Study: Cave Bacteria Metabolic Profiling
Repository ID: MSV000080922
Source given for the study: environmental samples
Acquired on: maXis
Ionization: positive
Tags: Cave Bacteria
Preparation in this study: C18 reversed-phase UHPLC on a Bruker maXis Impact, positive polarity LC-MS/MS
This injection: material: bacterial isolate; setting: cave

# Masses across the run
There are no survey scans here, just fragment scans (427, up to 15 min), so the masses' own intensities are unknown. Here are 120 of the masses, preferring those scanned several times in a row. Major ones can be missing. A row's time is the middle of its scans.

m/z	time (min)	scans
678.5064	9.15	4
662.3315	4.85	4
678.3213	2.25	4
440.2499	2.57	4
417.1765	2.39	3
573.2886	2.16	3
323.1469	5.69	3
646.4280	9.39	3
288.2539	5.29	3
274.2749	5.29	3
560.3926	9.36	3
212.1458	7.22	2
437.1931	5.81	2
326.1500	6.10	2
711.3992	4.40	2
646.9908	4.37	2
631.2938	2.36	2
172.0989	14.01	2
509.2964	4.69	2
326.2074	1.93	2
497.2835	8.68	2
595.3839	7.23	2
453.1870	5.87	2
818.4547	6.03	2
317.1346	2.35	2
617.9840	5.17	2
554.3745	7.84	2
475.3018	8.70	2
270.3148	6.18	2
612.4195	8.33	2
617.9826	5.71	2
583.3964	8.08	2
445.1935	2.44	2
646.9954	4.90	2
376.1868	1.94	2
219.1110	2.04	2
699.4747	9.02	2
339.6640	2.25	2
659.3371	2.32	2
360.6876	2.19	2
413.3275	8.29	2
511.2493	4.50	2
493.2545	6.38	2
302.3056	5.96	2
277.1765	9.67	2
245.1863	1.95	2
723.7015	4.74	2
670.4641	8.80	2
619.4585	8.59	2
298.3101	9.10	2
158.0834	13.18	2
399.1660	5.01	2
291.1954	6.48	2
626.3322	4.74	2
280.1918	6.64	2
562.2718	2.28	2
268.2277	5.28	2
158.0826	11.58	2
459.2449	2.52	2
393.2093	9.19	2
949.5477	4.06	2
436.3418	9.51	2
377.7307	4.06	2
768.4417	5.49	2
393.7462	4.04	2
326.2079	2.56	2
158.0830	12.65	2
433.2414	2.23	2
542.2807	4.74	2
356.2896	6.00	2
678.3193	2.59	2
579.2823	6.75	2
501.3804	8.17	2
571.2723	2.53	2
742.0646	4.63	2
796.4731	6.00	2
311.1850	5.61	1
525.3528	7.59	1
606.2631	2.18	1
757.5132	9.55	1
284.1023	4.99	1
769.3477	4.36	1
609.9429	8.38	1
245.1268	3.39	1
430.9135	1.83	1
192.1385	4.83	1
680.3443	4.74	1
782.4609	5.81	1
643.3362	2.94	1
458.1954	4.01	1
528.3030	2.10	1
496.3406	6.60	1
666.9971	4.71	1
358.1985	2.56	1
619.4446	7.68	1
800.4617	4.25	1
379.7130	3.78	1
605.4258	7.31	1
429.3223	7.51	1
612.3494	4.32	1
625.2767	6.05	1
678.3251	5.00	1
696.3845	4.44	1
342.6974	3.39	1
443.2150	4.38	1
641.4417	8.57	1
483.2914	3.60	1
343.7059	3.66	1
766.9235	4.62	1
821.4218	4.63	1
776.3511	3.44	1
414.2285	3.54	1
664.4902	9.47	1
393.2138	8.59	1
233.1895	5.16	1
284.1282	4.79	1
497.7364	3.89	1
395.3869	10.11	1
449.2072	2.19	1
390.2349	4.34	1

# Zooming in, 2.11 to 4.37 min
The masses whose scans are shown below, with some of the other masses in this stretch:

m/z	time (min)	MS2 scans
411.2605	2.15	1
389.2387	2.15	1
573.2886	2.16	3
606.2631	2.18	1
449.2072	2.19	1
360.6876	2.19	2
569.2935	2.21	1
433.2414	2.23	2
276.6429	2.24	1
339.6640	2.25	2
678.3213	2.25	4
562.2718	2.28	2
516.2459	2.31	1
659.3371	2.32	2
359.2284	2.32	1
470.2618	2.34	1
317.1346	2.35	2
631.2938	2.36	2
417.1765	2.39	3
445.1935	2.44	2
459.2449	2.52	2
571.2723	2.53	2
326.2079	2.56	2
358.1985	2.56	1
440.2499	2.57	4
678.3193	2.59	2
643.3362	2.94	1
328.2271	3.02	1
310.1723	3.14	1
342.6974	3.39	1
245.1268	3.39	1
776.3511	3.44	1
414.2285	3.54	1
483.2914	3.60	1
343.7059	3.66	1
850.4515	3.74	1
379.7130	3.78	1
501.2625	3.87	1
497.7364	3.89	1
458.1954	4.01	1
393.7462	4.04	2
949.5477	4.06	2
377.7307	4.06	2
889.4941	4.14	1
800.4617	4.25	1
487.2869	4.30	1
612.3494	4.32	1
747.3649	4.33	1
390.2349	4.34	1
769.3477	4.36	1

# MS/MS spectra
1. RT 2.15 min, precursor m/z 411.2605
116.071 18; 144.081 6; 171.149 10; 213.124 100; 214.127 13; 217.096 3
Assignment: Likely CC(C)C(N)C(=O)NC(C(=O)N1CCCC1C(=O)N1CCCC1C(=O)O)C(C)C or a close isomer (C20H34N4O5, [M+H]+).
Peaks: 116.071 = C5H10NO2+; 144.081 = C10H10N+; 171.149 = C9H19N2O+; 213.124 = C10H17N2O3+

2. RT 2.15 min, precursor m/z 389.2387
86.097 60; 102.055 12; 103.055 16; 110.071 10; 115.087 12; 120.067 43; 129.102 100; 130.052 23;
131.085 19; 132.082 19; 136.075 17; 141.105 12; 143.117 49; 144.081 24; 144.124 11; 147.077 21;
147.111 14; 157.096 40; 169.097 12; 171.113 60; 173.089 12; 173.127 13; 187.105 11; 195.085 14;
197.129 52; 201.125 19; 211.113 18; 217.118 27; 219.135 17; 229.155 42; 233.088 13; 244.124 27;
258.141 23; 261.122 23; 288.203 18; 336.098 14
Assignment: Likely formula C17H32N4O6 ([M+H]+, ion C17H33N4O6+). A better scan would help confirm this.
Peaks: 86.097 = C5H12N+; 102.055 = C4H8NO2+; 103.055 = C8H7+; 110.071 = C5H8N3+; 115.087 = C5H11N2O+; 120.067 = C4H10NO3+; 129.102 = C6H13N2O+; 131.085 = C10H11+; 132.082 = C9H10N+; 136.075 = C8H10NO+; 143.117 = C7H15N2O+; 144.081 = C10H10N+; 147.077 = C5H11N2O3+; 147.111 = C6H15N2O2+; 157.096 = C7H13N2O2+; 169.097 = C8H13N2O2+; 171.113 = C8H15N2O2+; 173.127 = C8H17N2O2+; 197.129 = C10H17N2O2+; 211.113 = C15H15O+; 217.118 = C9H17N2O4+; 219.135 = C9H19N2O4+; 229.155 = C11H21N2O3+; 233.088 = C7H13N4O5+

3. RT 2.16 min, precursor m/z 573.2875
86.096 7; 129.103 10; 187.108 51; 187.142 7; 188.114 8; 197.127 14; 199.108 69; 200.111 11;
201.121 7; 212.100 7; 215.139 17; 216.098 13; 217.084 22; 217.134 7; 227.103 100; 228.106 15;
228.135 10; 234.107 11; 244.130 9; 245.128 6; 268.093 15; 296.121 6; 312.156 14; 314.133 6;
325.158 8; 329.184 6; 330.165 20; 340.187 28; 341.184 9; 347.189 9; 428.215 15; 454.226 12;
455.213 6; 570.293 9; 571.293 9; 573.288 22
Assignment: Likely formula C24H40N6O10 ([M+H]+, ion C24H41N6O10+).
Peaks: 86.096 = C5H12N+; 129.103 = C6H13N2O+; 187.108 = C8H15N2O3+; 199.108 = C9H15N2O3+; 215.139 = C10H19N2O3+; 216.098 = C8H14N3O4+; 217.134 = C13H17N2O+; 228.135 = C10H18N3O3+; 234.107 = C8H16N3O5+; 244.130 = C10H18N3O4+; 245.128 = C14H17N2O2+; 268.093 = C11H14N3O5+; 325.158 = C12H25N2O8+; 454.226 = C20H32N5O7+; 573.288 = C24H41N6O10+ (precursor)

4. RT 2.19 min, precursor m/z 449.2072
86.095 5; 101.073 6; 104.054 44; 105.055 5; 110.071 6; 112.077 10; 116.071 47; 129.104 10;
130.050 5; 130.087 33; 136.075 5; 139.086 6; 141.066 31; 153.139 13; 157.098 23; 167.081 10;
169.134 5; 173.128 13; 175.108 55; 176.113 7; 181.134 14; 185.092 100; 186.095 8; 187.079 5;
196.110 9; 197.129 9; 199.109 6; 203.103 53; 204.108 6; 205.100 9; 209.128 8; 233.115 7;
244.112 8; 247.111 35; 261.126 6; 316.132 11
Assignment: [M+H]+ of C18H32N4O7S; a weak lead is CSCCC(NC(=O)C(NC(=O)C(N)C(C)O)C(C)O)C(=O)N1CCCC1C(=O)O or something close to it. Class: Carboxylic acids and derivatives.
Peaks: 86.095 = C5H12N+; 104.054 = C4H10NS+; 110.071 = C5H8N3+; 112.077 = C6H10NO+; 116.071 = C5H10NO2+; 130.050 = C5H8NO3+; 130.087 = C6H12NO2+; 136.075 = C8H10NO+; 139.086 = C7H11N2O+; 141.066 = C6H9N2O2+; 153.139 = C9H17N2+; 157.098 = C7H13N2O2+; 167.081 = C8H11N2O2+; 169.134 = C9H17N2O+; 173.128 = C8H17N2O2+; 175.108 = C7H15N2O3+; 181.134 = C10H17N2O+; 185.092 = C8H13N2O3+; 187.079 = C9H15O2S+; 197.129 = C10H17N2O2+; 199.109 = C9H15N2O3+; 203.103 = C8H15N2O4+; 209.128 = C11H17N2O2+; 233.115 = C9H17N2O5+; 247.111 = C10H19N2O3S+; 261.126 = C11H21N2O3S+

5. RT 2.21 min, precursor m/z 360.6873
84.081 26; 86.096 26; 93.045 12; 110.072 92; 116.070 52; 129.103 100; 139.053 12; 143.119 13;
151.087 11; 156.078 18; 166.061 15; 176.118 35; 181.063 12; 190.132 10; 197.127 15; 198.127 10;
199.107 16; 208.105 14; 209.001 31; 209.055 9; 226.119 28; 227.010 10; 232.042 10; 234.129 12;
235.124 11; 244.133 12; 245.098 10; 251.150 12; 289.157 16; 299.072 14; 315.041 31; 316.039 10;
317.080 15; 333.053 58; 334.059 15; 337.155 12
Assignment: By mass alone: 116.070 C5H10NO2+, 86.096 C5H12N+, 84.081 C5H10N+. No confident formula. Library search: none.

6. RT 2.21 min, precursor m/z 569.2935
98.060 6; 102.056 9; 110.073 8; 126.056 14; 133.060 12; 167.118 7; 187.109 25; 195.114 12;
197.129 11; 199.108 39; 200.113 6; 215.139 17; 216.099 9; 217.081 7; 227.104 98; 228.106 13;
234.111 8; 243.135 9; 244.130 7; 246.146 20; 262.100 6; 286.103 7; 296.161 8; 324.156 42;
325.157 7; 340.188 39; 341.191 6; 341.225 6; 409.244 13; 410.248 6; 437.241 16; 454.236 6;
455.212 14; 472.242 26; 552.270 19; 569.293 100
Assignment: Likely formula C25H40N6O9 ([M+H]+, ion C25H41N6O9+). Class: Polypeptides.
Possible structures for C25H40N6O9 [M+H]+ (probability): CCC(C)C(NC(=O)C(CCC(=O)O)NC(=O)C1CCCN1C(=O)C1CCCN1)C(=O)NC(CC(N)=O)C(=O)O (0.20); CC(C)CC(NC(=O)C(CCC(=O)O)NC(=O)C1CCCN1C(=O)C1CCCN1)C(=O)NC(CC(N)=O)C(=O)O (in silico) (0.04); not listed (0.76)
Peaks: 98.060 = C5H8NO+; 102.056 = C4H8NO2+; 126.056 = C6H8NO2+; 133.060 = C4H9N2O3+; 167.118 = C9H15N2O+; 187.109 = C8H15N2O3+; 195.114 = C10H15N2O2+; 197.129 = C10H17N2O2+; 199.108 = C9H15N2O3+; 215.139 = C10H19N2O3+; 216.099 = C8H14N3O4+; 244.130 = C10H18N3O4+; 246.146 = C10H20N3O4+; 296.161 = C14H22N3O4+; 324.156 = C15H22N3O5+; 455.212 = C20H31N4O8+; 472.242 = C20H34N5O8+ (loss of C5H7NO); 552.270 = C25H38N5O9+ (loss of NH3); 569.293 = C25H41N6O9+ (precursor)

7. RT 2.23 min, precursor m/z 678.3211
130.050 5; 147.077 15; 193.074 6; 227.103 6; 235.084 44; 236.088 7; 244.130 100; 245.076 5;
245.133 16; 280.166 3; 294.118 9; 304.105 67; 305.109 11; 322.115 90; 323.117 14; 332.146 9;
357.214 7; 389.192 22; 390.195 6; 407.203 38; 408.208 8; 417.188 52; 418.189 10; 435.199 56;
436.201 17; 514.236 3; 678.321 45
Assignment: Tentative composition C29H44N9O10+.
Peaks: 130.050 = C5H8NO3+; 147.077 = C5H11N2O3+; 678.321 = C29H44N9O10+ (precursor)

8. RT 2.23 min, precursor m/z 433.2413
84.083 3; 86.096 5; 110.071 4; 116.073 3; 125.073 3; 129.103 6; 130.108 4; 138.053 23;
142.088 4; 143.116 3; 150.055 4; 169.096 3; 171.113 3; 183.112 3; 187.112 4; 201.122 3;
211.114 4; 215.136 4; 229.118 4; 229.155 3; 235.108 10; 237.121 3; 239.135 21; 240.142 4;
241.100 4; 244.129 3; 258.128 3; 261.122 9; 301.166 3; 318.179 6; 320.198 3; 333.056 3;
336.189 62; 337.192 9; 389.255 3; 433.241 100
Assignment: Appears at about the same time as scan 1, and the two masses fit one molecule, C20H34N4O5, as [M+H]+ there and [M+Na]+ here. [M+Na]+ of C20H34N4O5; a weak lead is CC(C)C(N)C(=O)NC(C(=O)N1CCCC1C(=O)N1CCCC1C(=O)O)C(C)C or something close to it. Class: Polypeptides.
Possible structures for C20H34N4O5 [M+Na]+ (probability): CC(C)C(N)C(=O)NC(C(=O)N1CCCC1C(=O)N1CCCC1C(=O)O)C(C)C (0.36); not listed (0.64)
Peaks: 86.096 = C5H12N+; 116.073 = C5H10NO2+; 129.103 = C6H13N2O+; 142.088 = C7H12NO2+; 150.055 = C8H8NO2+; 187.112 = C13H15O+; 211.114 = C15H15O+; 215.136 = C8H20N2NaO3+; 389.255 = C19H34N4NaO3+ (loss of CO2); 433.241 = C20H34N4NaO5+ (precursor)

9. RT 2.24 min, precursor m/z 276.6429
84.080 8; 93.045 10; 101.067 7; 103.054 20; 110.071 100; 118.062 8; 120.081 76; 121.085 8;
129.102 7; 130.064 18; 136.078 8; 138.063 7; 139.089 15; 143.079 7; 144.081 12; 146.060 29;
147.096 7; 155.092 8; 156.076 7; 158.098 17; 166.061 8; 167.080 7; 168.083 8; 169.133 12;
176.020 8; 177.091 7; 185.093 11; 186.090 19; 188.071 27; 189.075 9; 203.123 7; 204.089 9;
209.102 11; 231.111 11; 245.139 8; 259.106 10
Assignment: No confident formula. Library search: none.

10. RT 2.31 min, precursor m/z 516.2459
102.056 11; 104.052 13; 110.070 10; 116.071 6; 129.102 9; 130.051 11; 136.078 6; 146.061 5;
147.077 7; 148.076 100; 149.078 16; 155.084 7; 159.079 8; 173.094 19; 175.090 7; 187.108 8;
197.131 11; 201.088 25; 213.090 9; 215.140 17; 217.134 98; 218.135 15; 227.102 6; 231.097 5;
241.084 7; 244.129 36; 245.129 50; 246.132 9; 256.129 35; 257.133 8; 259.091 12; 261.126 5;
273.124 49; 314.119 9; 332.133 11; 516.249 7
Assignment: By mass alone: 116.071 C5H10NO2+, 102.056 C4H8NO2+. No confident formula. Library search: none.

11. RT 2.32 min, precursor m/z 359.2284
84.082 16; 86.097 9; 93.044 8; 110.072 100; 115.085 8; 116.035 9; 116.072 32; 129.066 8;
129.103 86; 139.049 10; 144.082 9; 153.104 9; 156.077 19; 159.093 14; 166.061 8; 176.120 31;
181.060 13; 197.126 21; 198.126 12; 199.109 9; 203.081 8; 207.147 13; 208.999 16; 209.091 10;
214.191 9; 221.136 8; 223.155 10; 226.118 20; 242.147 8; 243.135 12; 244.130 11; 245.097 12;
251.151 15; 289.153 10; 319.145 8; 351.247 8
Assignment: Likely formula C16H30N4O5 ([M+H]+, ion C16H31N4O5+). A better scan would help confirm this.
Possible structures for C16H30N4O5 [M+H]+ (probability): Ile-Gln-Val, CCC(C)C(N)C(=O)NC(CCC(N)=O)C(=O)NC(C(=O)O)C(C)C (0.12); Leu-Gln-Val, CC(C)CC(N)C(=O)NC(CCC(N)=O)C(=O)NC(C(=O)O)C(C)C (0.06); not listed (0.82)
Peaks: 84.082 = C5H10N+; 86.097 = C5H12N+; 93.044 = C5H5N2+; 110.072 = C5H8N3+; 115.085 = C5H11N2O+; 116.035 = C4H6NO3+; 116.072 = C5H10NO2+; 129.066 = C5H9N2O2+; 129.103 = C6H13N2O+; 139.049 = C6H7N2O2+; 144.082 = C10H10N+; 153.104 = C8H13N2O+; 156.077 = C6H10N3O2+; 159.093 = C10H11N2+; 166.061 = C7H8N3O2+; 181.060 = C8H9N2O3+; 197.126 = C5H17N4O4+; 199.109 = C9H15N2O3+; 209.091 = C5H13N4O5+; 214.191 = C11H24N3O+; 226.118 = C10H16N3O3+; 242.147 = C11H20N3O3+; 243.135 = C11H19N2O4+; 244.130 = C10H18N3O4+; 289.153 = C11H21N4O5+ (loss of C5H10)

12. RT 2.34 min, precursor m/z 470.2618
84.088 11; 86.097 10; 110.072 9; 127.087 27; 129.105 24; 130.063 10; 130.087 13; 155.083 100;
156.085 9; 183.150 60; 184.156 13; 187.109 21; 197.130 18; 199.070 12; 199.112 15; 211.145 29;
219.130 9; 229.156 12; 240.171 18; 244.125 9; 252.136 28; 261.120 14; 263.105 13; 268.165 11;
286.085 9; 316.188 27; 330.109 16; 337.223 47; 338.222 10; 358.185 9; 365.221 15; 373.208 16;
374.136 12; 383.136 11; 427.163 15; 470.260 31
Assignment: Tentative composition C21H36N5O7+.
Possible structures for C21H35N5O7 [M+H]+ (probability): CCC(C)C(NC(=O)C1CCCN1C(=O)C1CCCN1C(=O)CN)C(=O)NC(CO)C(=O)O (in silico) (0.13); not listed (0.87)
Peaks: 86.097 = C5H12N+; 110.072 = C5H8N3+; 127.087 = C6H11N2O+; 130.063 = C9H8N+; 130.087 = C6H12NO2+; 155.083 = C7H11N2O2+; 183.150 = C10H19N2O+; 187.109 = C8H15N2O3+; 197.130 = C10H17N2O2+; 199.112 = C14H15O+; 211.145 = C11H19N2O2+; 240.171 = C12H22N3O2+; 244.125 = C5H18N5O6+; 261.120 = C9H17N4O5+; 268.165 = C13H22N3O3+; 338.222 = C16H28N5O3+; 365.221 = C18H29N4O4+; 373.208 = C16H29N4O6+ (loss of C5H7NO); 470.260 = C21H36N5O7+ (precursor)

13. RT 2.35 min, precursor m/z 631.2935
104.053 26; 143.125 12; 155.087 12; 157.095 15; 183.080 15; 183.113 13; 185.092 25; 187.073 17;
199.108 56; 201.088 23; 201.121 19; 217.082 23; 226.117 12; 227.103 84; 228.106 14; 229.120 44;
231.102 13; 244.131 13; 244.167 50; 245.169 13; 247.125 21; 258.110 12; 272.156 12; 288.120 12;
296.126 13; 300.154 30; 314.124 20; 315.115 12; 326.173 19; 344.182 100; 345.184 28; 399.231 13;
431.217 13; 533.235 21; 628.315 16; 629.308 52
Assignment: Likely formula C26H42N6O12 ([M+H]+, ion C26H43N6O12+). Class: Polypeptides. A better scan would help confirm this.
Peaks: 183.080 = C13H11O+; 183.113 = C9H15N2O2+; 185.092 = C8H13N2O3+; 199.108 = C9H15N2O3+; 226.117 = C10H16N3O3+; 244.167 = C11H22N3O3+; 247.125 = C17H15N2+; 272.156 = C7H22N5O6+; 288.120 = C11H18N3O6+

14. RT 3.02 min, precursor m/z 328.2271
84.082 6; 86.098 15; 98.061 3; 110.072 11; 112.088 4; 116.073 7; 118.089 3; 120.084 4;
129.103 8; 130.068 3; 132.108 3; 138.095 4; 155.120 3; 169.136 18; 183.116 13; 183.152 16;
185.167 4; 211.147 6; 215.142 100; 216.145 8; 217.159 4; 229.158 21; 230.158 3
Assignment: Likely formula C16H29N3O4 ([M+H]+, ion C16H30N3O4+). A better scan would help confirm this.
Possible structures for C16H29N3O4 [M+H]+ (probability): Ile-Pro-Val, CCC(C)C(N)C(=O)N1CCCC1C(=O)NC(C(=O)O)C(C)C (0.23); Leu-Pro-Val, CC(C)CC(N)C(=O)N1CCCC1C(=O)NC(C(=O)O)C(C)C (0.11); Diprotin B, CC(C)CC(NC(=O)C1CCCN1C(=O)C(N)C(C)C)C(=O)O (0.06); CCC(C)C(NC(=O)C1CCCN1C(=O)C(N)C(C)C)C(=O)O (0.05); not listed (0.55)
Peaks: 84.082 = C5H10N+; 86.098 = C5H12N+; 110.072 = C5H8N3+; 129.103 = C6H13N2O+; 183.116 = C14H15+; 185.167 = C10H21N2O+; 215.142 = C15H19O+

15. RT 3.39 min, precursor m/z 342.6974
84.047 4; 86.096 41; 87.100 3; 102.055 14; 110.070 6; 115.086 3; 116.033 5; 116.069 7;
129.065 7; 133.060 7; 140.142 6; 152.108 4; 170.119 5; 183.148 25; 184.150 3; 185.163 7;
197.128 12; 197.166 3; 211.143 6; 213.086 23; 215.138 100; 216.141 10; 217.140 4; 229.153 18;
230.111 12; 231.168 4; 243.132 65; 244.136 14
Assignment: By mass alone: 140.142 C9H18N+, 102.055 C4H8NO2+, 86.096 C5H12N+. No confident formula. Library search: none.

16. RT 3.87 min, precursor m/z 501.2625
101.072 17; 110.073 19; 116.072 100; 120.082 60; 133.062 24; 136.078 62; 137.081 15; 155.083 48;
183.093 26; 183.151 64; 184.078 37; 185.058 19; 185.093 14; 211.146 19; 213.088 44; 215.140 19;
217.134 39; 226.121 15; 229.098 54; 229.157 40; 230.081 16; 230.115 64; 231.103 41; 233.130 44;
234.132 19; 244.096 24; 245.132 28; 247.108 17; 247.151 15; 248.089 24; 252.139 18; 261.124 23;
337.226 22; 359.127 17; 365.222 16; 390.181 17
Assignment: Tentative composition C21H37N6O8+. The call may need more than this one scan.
Peaks: 101.072 = C4H9N2O+; 116.072 = C5H10NO2+; 120.082 = C8H10N+; 133.062 = C4H9N2O3+; 155.083 = C7H11N2O2+; 183.093 = C12H11N2+; 183.151 = C10H19N2O+; 184.078 = C12H10NO+; 185.093 = C8H13N2O3+; 215.140 = C10H19N2O3+; 217.134 = C13H17N2O+; 229.098 = C13H13N2O2+; 230.081 = C13H12NO3+; 230.115 = C9H16N3O4+; 233.130 = C13H17N2O2+; 244.096 = C14H14NO3+; 247.108 = C13H15N2O3+; 248.089 = C8H14N3O6+; 252.139 = C17H18NO+; 261.124 = C14H17N2O3+; 359.127 = C12H19N6O7+; 365.222 = C18H29N4O4+; 390.181 = C18H24N5O5+

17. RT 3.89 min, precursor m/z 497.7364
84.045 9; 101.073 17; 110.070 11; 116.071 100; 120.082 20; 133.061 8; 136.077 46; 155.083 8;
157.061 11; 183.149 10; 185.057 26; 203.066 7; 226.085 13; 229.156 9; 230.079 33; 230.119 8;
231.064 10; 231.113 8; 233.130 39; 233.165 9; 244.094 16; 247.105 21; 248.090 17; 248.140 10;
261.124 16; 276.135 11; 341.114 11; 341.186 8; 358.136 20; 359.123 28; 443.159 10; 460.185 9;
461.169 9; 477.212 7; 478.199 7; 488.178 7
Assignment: By mass alone: 116.071 C5H10NO2+, 84.045 C4H6NO+. No confident formula. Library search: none.

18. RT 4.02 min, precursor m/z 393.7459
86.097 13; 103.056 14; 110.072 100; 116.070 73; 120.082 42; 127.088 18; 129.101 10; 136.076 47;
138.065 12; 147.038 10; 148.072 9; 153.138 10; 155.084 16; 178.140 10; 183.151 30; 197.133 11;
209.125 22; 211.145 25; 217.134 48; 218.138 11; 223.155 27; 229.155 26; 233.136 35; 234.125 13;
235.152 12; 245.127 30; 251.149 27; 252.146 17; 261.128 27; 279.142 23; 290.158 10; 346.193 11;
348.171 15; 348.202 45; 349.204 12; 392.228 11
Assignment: By mass alone: 116.070 C5H10NO2+, 86.097 C5H12N+. No confident formula. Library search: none.

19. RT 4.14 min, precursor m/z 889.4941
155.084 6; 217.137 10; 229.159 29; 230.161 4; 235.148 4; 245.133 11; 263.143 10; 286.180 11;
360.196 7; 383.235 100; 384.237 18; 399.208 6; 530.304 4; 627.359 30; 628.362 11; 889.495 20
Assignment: Likely formula C46H64N8O10 ([M+H]+, ion C46H65N8O10+).
Possible structures for C46H64N8O10 [M+H]+ (probability): CCC(C)C(NC(=O)C1CCCN1C(=O)CNC(=O)C1CCCN1C(=O)C(Cc1ccccc1)NC(=O)C1CCCN1C(=O)C(Cc1ccc(O)cc1)NC(=O)C(N)C(C)C)C(=O)O (0.17); not listed (0.83)
Peaks: 155.084 = C12H11+; 229.159 = C16H21O+; 235.148 = C18H19+; 263.143 = C19H19O+

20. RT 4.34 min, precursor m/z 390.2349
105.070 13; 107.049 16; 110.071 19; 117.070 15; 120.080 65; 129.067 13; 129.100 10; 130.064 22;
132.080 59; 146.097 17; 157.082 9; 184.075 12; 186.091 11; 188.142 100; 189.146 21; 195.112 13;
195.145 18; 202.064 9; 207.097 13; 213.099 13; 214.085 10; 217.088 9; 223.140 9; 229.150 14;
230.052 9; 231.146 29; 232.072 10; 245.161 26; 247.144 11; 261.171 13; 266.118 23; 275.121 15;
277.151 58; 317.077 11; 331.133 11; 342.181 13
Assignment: Tentative composition C21H32N3O4+. A better scan would help confirm this.
Peaks: 105.070 = C8H9+; 107.049 = C7H7O+; 110.071 = C5H8N3+; 117.070 = C9H9+; 120.080 = C8H10N+; 129.067 = C5H9N2O2+; 130.064 = C9H8N+; 132.080 = C9H10N+; 146.097 = C10H12N+; 184.075 = C12H10NO+; 186.091 = C12H12NO+; 195.112 = C10H15N2O2+; 202.064 = C15H8N+; 217.088 = C13H13O3+; 232.072 = C11H10N3O3+; 247.144 = C14H19N2O2+; 342.181 = C19H24N3O3+

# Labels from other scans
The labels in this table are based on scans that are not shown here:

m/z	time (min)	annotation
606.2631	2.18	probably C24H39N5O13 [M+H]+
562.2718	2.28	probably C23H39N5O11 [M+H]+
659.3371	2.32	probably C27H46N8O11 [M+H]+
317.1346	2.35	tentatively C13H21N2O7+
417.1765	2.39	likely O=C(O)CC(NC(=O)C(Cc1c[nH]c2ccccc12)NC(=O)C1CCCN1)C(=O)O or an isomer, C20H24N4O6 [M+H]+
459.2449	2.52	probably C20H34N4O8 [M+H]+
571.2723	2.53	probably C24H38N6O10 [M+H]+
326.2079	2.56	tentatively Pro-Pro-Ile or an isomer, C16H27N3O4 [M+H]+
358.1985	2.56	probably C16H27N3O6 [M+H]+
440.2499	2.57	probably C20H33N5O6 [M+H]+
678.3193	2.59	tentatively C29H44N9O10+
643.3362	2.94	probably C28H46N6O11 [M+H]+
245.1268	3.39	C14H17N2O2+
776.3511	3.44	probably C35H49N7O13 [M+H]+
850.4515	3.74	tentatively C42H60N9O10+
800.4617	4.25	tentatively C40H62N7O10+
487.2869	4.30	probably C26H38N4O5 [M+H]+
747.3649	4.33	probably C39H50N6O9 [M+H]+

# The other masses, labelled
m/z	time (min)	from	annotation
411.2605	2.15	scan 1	likely CC(C)C(N)C(=O)NC(C(=O)N1CCCC1C(=O)N1CCCC1C(=O)O)C(C)C or an isomer, C20H34N4O5 [M+H]+
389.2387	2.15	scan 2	probably C17H32N4O6 [M+H]+
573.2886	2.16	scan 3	probably C24H40N6O10 [M+H]+
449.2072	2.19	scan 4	tentatively CSCCC(NC(=O)C(NC(=O)C(N)C(C)O)C(C)O)C(=O)N1CCCC1C(=O)O or an isomer, C18H32N4O7S [M+H]+
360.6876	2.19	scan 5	not assigned
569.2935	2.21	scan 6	probably C25H40N6O9 [M+H]+
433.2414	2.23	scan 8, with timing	probably [M+Na]+ of the molecule that gives 411.2605 (C20H34N4O5)
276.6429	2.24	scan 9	not assigned
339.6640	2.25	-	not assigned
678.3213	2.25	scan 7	tentatively C29H44N9O10+
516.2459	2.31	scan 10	not assigned
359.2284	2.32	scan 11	probably C16H30N4O5 [M+H]+
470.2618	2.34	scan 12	tentatively C21H36N5O7+
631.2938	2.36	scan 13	probably C26H42N6O12 [M+H]+
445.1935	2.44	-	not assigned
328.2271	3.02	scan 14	probably C16H29N3O4 [M+H]+
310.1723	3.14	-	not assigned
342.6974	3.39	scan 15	not assigned
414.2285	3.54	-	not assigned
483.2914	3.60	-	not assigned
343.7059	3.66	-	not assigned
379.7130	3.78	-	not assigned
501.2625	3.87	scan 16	tentatively C21H37N6O8+
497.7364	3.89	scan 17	not assigned
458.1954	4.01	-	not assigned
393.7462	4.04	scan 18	not assigned
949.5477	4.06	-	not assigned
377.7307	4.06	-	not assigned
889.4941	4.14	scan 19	probably C46H64N8O10 [M+H]+
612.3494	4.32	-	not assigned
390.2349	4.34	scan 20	tentatively C21H32N3O4+
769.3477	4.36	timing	probably [M+Na]+ of the molecule that gives 747.3649 (C39H50N6O9)

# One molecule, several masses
- At 2.15 min, 2 masses probably come from one molecule, likely CC(C)C(N)C(=O)NC(C(=O)N1CCCC1C(=O)N1CCCC1C(=O)O)C(C)C or an isomer (C20H34N4O5): 411.2605 [M+H]+ and 433.2414 [M+Na]+.
- At 4.33 min, 2 masses probably come from one molecule, C39H50N6O9: 747.3649 [M+H]+ and 769.3477 [M+Na]+.